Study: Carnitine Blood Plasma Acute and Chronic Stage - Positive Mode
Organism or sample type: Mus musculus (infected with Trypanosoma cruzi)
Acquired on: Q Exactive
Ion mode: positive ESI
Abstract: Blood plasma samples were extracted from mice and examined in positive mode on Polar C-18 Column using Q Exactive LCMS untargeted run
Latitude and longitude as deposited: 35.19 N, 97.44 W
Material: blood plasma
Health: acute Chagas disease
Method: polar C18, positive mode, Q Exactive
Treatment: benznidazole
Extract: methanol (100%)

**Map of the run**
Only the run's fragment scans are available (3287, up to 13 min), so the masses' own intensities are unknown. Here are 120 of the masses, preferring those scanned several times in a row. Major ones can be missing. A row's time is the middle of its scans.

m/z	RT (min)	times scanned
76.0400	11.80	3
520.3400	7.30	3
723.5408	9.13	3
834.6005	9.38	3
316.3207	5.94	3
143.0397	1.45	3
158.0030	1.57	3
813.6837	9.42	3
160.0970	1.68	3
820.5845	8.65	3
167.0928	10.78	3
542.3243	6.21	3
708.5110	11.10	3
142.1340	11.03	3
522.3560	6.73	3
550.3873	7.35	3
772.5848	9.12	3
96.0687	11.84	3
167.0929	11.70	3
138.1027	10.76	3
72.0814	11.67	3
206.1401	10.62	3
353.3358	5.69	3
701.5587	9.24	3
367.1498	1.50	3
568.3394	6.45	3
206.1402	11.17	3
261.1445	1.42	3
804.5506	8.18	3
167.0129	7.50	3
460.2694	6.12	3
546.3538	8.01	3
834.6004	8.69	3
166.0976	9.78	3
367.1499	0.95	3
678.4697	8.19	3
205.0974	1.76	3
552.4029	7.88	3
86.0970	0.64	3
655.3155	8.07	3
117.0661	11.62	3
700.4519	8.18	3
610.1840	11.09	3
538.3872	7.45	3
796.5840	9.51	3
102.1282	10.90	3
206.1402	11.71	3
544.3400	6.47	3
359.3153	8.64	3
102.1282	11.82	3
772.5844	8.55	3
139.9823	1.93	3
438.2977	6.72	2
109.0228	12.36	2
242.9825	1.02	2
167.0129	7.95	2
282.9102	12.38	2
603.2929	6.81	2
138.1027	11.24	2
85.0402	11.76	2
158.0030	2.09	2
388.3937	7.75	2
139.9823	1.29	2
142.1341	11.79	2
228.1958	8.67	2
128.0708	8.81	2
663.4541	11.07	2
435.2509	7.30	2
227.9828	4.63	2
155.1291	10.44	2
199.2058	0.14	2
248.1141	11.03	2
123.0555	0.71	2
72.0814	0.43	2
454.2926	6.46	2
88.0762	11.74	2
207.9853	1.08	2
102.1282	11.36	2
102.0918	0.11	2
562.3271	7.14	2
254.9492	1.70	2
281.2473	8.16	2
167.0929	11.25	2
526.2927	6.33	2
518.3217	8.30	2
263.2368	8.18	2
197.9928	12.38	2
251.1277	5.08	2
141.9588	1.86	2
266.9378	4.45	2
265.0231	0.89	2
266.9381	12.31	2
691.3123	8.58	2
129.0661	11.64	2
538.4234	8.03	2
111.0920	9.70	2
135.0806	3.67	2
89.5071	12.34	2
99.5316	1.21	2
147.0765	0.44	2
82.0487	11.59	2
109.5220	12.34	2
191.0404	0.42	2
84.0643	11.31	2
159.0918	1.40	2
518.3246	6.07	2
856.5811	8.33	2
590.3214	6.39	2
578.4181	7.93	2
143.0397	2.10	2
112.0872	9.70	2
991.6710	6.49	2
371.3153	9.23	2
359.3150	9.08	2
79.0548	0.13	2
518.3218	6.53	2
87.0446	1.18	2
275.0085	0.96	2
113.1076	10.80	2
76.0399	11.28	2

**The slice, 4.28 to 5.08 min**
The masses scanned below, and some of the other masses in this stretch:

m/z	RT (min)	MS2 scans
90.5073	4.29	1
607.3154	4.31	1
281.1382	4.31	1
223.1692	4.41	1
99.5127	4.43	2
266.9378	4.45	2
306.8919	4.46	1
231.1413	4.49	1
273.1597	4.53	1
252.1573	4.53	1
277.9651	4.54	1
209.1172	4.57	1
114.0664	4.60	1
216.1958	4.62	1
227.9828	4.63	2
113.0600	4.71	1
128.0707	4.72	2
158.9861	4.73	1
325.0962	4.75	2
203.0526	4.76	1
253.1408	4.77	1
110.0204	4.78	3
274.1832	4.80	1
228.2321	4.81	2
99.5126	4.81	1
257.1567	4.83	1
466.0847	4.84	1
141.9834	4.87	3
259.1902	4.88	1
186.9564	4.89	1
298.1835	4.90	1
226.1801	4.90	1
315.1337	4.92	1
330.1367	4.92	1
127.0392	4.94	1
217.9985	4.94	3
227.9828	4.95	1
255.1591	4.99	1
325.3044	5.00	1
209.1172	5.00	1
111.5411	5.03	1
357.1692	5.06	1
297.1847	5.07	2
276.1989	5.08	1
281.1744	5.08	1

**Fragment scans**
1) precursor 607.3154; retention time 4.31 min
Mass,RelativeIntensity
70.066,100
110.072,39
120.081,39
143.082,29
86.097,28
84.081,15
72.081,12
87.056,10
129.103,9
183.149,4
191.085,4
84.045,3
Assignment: By mass alone: 143.082 C6H11N2O2+, 129.103 C6H13N2O+, 120.081 C8H10N+, 110.072 C5H8N3+, 87.056 C3H7N2O+, 86.097 C5H12N+, 84.081 C5H10N+, 72.081 C4H10N+, 70.066 C4H8N+. Often a marker: 120.081 (phenylalanine immonium), 110.072 (histidine immonium), 86.097 (leucine or isoleucine immonium); isomers are possible. No formula scored well. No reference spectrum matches.

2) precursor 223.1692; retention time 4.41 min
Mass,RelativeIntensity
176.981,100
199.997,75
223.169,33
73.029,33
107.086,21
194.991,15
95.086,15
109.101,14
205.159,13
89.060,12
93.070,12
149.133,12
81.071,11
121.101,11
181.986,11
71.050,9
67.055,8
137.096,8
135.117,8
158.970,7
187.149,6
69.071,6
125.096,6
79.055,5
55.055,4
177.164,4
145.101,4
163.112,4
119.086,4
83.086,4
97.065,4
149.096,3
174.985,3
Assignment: Composition C14H23O2+; not identified further. Much of the strong signal is not assigned to this ion.

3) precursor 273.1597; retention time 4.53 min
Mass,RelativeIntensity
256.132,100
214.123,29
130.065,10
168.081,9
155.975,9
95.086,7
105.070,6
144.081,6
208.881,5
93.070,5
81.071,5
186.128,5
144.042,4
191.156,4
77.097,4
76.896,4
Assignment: By mass alone: 144.081 C10H10N+, 130.065 C9H8N+, 105.070 C8H9+, 95.086 C7H11+, 93.070 C7H9+. No formula scored well. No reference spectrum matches.

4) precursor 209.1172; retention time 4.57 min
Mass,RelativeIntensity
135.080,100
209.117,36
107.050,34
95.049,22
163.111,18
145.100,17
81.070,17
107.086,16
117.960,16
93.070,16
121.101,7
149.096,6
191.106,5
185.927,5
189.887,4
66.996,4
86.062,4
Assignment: Composition C12H17O3+; not identified further. A better scan would help confirm this. (p = 0.97).
Annotated peaks:
81.070 C6H9+ (loss of C6H8O3)
93.070 C7H9+ (loss of C5H8O3)
95.049 C6H7O+ (loss of C6H10O2)
107.050 C7H7O+ (loss of C5H10O2)
107.086 C8H11+ (loss of C4H6O3)
121.101 C9H13+ (loss of C3H4O3)
135.080 C9H11O+ (loss of C3H6O2)
149.096 C10H13O+ (loss of C2H4O2)
163.111 C11H15O+ (loss of CH2O2)
209.117 C12H17O3+ precursor

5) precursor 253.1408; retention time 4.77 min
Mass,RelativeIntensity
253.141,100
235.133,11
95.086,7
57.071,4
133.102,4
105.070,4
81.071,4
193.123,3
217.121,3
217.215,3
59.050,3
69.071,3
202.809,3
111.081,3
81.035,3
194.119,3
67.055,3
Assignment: Best ion formula, uncertain: C12H22NaO4+. This spectrum alone may not be enough to confirm it. (p = 0.59).
Annotated peaks:
57.071 C4H9+ (loss of C8H13NaO4)
59.050 C3H7O+ (loss of C9H15NaO3)
67.055 C5H7+ (loss of C7H15NaO4)
69.071 C5H9+ (loss of C7H13NaO4)
81.071 C6H9+ (loss of C6H13NaO4)
95.086 C7H11+ (loss of C5H11NaO4)
105.070 C8H9+
111.081 C7H11O+ (loss of C5H11NaO3)
133.102 C10H13+
193.123 C12H17O2+
253.141 C12H22NaO4+ precursor

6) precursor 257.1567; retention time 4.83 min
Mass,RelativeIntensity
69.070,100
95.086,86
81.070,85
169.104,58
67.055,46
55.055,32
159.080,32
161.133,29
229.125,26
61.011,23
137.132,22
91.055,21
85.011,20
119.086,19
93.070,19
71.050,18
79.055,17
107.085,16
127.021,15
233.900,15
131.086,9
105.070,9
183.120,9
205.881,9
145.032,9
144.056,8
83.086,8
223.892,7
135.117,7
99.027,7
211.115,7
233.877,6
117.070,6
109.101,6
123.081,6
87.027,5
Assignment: Best ion formula, uncertain: C14H25O2S+. (p = 0.72).
Annotated peaks:
55.055 C4H7+
61.011 C2H5S+ (loss of C12H20O2)
67.055 C5H7+ (loss of C9H18O2S)
69.070 C5H9+ (loss of C9H16O2S)
71.050 C4H7O+ (loss of C10H18OS)
79.055 C6H7+ (loss of C8H18O2S)
81.070 C6H9+ (loss of C8H16O2S)
83.086 C6H11+ (loss of C8H14O2S)
85.011 C4H5S+ (loss of C10H20O2)
87.027 C4H7S+ (loss of C10H18O2)
91.055 C7H7+
93.070 C7H9+ (loss of C7H16O2S)
95.086 C7H11+ (loss of C7H14O2S)
99.027 C5H7S+ (loss of C9H18O2)
105.070 C8H9+
107.085 C8H11+ (loss of C6H14O2S)
109.101 C8H13+ (loss of C6H12O2S)
117.070 C9H9+
119.086 C9H11+
123.081 C8H11O+ (loss of C6H14OS)
127.021 C6H7OS+ (loss of C8H18O)
131.086 C10H11+
135.117 C10H15+ (loss of C4H10O2S)
137.132 C10H17+ (loss of C4H8O2S)
145.032 C6H9O2S+ (loss of C8H16)
161.133 C12H17+
169.104 C10H17S+ (loss of C4H8O2)
183.120 C11H19S+ (loss of C3H6O2)
229.125 C12H21O2S+ (loss of C2H4)

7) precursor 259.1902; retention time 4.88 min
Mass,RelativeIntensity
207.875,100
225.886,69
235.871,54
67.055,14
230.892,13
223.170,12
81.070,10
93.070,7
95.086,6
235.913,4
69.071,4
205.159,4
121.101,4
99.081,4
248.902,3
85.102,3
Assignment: Best ion formula, uncertain: C14H27O4+. Another ion of the same compound would help confirm this. Much of the strong signal is not assigned to this ion.

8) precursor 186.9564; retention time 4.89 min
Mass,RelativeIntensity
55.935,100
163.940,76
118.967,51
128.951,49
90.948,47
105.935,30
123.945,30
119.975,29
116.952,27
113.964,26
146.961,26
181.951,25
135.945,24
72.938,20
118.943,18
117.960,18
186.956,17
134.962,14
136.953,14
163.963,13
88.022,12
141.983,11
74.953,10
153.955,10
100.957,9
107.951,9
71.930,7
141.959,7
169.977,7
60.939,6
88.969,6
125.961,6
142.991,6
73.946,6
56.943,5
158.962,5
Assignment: Reads as inorganic or metal-containing ion. (p = 0.80)

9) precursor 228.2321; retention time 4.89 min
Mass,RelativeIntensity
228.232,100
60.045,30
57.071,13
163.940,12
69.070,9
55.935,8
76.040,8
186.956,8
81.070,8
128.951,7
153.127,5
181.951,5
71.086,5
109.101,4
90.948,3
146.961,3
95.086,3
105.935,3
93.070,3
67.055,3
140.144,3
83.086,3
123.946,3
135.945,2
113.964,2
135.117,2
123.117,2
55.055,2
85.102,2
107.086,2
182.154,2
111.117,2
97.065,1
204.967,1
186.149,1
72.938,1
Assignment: [M+H]+ of C14H29NO; a weak lead is N-dodecylacetamide, CCCCCCCCCCCCNC(C)=O or something close to it. (p = 0.51).
Annotated peaks:
55.055 C4H7+ (loss of C10H23NO)
57.071 C4H9+ (loss of C10H21NO)
60.045 C2H6NO+ (loss of C12H24)
67.055 C5H7+
69.070 C5H9+ (loss of C9H21NO)
71.086 C5H11+ (loss of C9H19NO)
81.070 C6H9+
83.086 C6H11+ (loss of C8H19NO)
85.102 C6H13+ (loss of C8H17NO)
93.070 C7H9+
95.086 C7H11+
97.065 C6H9O+
107.086 C8H11+
109.101 C8H13+
111.117 C8H15+ (loss of C6H15NO)
123.117 C9H15+
140.144 C9H18N+ (loss of C5H12O)
228.232 C14H30NO+ precursor

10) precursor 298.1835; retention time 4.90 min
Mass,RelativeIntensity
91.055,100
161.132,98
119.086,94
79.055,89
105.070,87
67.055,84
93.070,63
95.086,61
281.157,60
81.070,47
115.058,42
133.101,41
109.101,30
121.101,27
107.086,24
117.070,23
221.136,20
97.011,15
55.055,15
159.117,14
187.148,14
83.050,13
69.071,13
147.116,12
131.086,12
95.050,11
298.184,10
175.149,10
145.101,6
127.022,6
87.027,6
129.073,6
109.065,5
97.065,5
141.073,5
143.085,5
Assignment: Best ion formula, uncertain: C16H28NO2S+. Another ion of the same compound would help confirm this. (p = 0.63).
Annotated peaks:
55.055 C4H7+
67.055 C5H7+
69.071 C5H9+
79.055 C6H7+
81.070 C6H9+
83.050 C5H7O+
87.027 C4H7S+
91.055 C7H7+
93.070 C7H9+
95.050 C6H7O+
95.086 C7H11+
97.011 C5H5S+
97.065 C6H9O+
105.070 C8H9+ (loss of C8H19NO2S)
107.086 C8H11+ (loss of C8H17NO2S)
109.065 C7H9O+ (loss of C9H19NOS)
109.101 C8H13+ (loss of C8H15NO2S)
115.058 C6H11S+ (loss of C10H17NO2)
117.070 C9H9+
119.086 C9H11+ (loss of C7H17NO2S)
121.101 C9H13+ (loss of C7H15NO2S)
127.022 C6H7OS+ (loss of C10H21NO)
131.086 C10H11+
133.101 C10H13+ (loss of C6H15NO2S)
141.073 C8H13S+ (loss of C8H15NO2)
143.085 C11H11+
145.101 C11H13+
147.116 C11H15+ (loss of C5H13NO2S)
159.117 C12H15+
161.132 C12H17+ (loss of C4H11NO2S)
175.149 C13H19+ (loss of C3H9NO2S)
187.148 C14H19+
281.157 C16H25O2S+ (loss of NH3)
298.184 C16H28NO2S+ precursor

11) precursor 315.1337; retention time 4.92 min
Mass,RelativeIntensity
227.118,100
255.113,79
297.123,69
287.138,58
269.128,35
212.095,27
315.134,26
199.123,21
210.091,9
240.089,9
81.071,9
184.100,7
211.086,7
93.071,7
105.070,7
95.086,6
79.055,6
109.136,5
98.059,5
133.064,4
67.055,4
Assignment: [M+H]+ of C17H18N2O4; a weak lead is C=CC1=C(C)C(=O)NC1=Cc1[nH]c(C=O)c(CCC(=O)O)c1C or something close to it. (p = 0.51). Class: Tetrapyrroles and derivatives.
Candidates for C17H18N2O4 [M+H]+, with the chance of each:
C=CC1=C(C)C(=O)NC1=Cc1[nH]c(C=O)c(CCC(=O)O)c1C, p=41%
C=CC1=C(C)C(=Cc2[nH]c(C=O)c(CCC(=O)O)c2C)NC1=O, p=23%
none of these, p=36%
Annotated peaks:
67.055 C5H7+
79.055 C6H7+
81.071 C6H9+
93.071 C7H9+
95.086 C7H11+
98.059 C5H8NO+
105.070 C8H9+
133.064 C9H9O+ (loss of C8H10N2O3)
199.123 C13H15N2+ (loss of C4H4O4)
212.095 C13H12N2O+•
227.118 C14H15N2O+ (loss of C3H4O3)
255.113 C15H15N2O2+ (loss of C2H4O2)
269.128 C16H17N2O2+ (loss of CH2O2)
315.134 C17H19N2O4+ precursor

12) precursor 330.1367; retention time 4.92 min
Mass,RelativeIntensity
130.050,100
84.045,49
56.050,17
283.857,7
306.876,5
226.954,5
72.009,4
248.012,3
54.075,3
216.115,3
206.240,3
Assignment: Candidate ion formulas, none certain: C15H24NO5S+, score 0.62. The first would be C15H23NO5S as [M+H]+. Assuming C15H24NO5S+: assigned product ions: 130.050 C5H8NO3+, 84.045 C4H6NO+, 56.050 C3H6N+. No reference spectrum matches.

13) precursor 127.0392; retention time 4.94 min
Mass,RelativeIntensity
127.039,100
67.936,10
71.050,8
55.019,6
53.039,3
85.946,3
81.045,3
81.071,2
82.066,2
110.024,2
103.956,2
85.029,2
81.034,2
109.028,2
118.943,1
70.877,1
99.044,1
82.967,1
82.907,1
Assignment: Composition C6H7O3+; not identified further.

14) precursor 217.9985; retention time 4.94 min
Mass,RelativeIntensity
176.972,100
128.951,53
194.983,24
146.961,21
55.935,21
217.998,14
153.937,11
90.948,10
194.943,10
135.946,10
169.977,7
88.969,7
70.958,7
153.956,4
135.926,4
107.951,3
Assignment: Reads as inorganic or metal-containing ion. (p = 0.80)

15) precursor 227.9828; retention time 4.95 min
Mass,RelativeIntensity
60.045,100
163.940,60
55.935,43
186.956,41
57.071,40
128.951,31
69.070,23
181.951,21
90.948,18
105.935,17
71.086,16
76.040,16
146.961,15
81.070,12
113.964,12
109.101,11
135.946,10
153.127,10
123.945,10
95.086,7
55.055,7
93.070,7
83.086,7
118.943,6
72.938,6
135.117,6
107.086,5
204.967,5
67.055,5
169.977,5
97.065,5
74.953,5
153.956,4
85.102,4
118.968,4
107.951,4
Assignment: Reads as inorganic or metal-containing ion. (p = 0.80)

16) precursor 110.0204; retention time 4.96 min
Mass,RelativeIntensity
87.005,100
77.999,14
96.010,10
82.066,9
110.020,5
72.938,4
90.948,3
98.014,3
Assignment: Reads as inorganic or metal-containing ion. A better scan would help confirm this. (p = 0.90)

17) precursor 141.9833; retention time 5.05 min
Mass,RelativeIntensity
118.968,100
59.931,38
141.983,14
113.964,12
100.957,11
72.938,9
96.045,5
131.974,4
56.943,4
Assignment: Reads as inorganic or metal-containing ion. (p = 0.80)

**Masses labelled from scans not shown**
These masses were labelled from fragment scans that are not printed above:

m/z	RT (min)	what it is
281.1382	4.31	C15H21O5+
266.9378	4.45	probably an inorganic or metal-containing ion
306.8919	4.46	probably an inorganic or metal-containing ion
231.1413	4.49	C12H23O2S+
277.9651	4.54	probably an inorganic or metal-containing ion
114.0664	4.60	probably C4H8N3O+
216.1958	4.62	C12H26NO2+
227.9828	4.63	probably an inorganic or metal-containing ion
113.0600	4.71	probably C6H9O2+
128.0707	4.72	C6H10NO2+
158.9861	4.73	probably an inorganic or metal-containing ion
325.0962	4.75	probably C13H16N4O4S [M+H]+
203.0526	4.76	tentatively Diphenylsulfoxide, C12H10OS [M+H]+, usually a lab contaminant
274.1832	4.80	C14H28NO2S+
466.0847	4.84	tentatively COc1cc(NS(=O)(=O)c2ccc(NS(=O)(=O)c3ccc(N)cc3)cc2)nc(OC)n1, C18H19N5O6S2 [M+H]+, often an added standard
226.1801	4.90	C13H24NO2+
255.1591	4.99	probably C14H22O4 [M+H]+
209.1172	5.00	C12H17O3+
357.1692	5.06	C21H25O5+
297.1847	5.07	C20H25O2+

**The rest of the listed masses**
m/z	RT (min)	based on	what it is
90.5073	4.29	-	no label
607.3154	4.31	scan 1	no label
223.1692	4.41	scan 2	probably C14H23O2+ (the spectrum may be mixed)
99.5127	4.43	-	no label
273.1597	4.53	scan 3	no label
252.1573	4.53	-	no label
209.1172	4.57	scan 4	probably C12H17O3+
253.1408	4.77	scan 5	tentatively C12H22NaO4+
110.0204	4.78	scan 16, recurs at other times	probably an inorganic or metal-containing ion (perhaps background, or a peak's tail)
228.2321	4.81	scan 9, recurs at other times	tentatively N-dodecylacetamide or an isomer, C14H29NO [M+H]+, usually a lab contaminant (perhaps background, or a peak's tail)
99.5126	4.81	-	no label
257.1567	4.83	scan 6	tentatively C14H25O2S+
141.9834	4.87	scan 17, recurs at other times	probably an inorganic or metal-containing ion (perhaps background, or a peak's tail)
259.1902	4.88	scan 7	tentatively C14H27O4+ (the spectrum may be mixed)
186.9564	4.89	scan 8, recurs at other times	probably an inorganic or metal-containing ion (perhaps background, or a peak's tail)
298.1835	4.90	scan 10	tentatively C16H28NO2S+
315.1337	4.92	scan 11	tentatively C=CC1=C(C)C(=O)NC1=Cc1[nH]c(C=O)c(CCC(=O)O)c1C or an isomer, C17H18N2O4 [M+H]+
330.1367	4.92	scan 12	no label
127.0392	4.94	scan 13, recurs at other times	probably C6H7O3+ (perhaps background, or a peak's tail)
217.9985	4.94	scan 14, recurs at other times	probably an inorganic or metal-containing ion (perhaps background, or a peak's tail)
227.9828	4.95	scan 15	probably an inorganic or metal-containing ion
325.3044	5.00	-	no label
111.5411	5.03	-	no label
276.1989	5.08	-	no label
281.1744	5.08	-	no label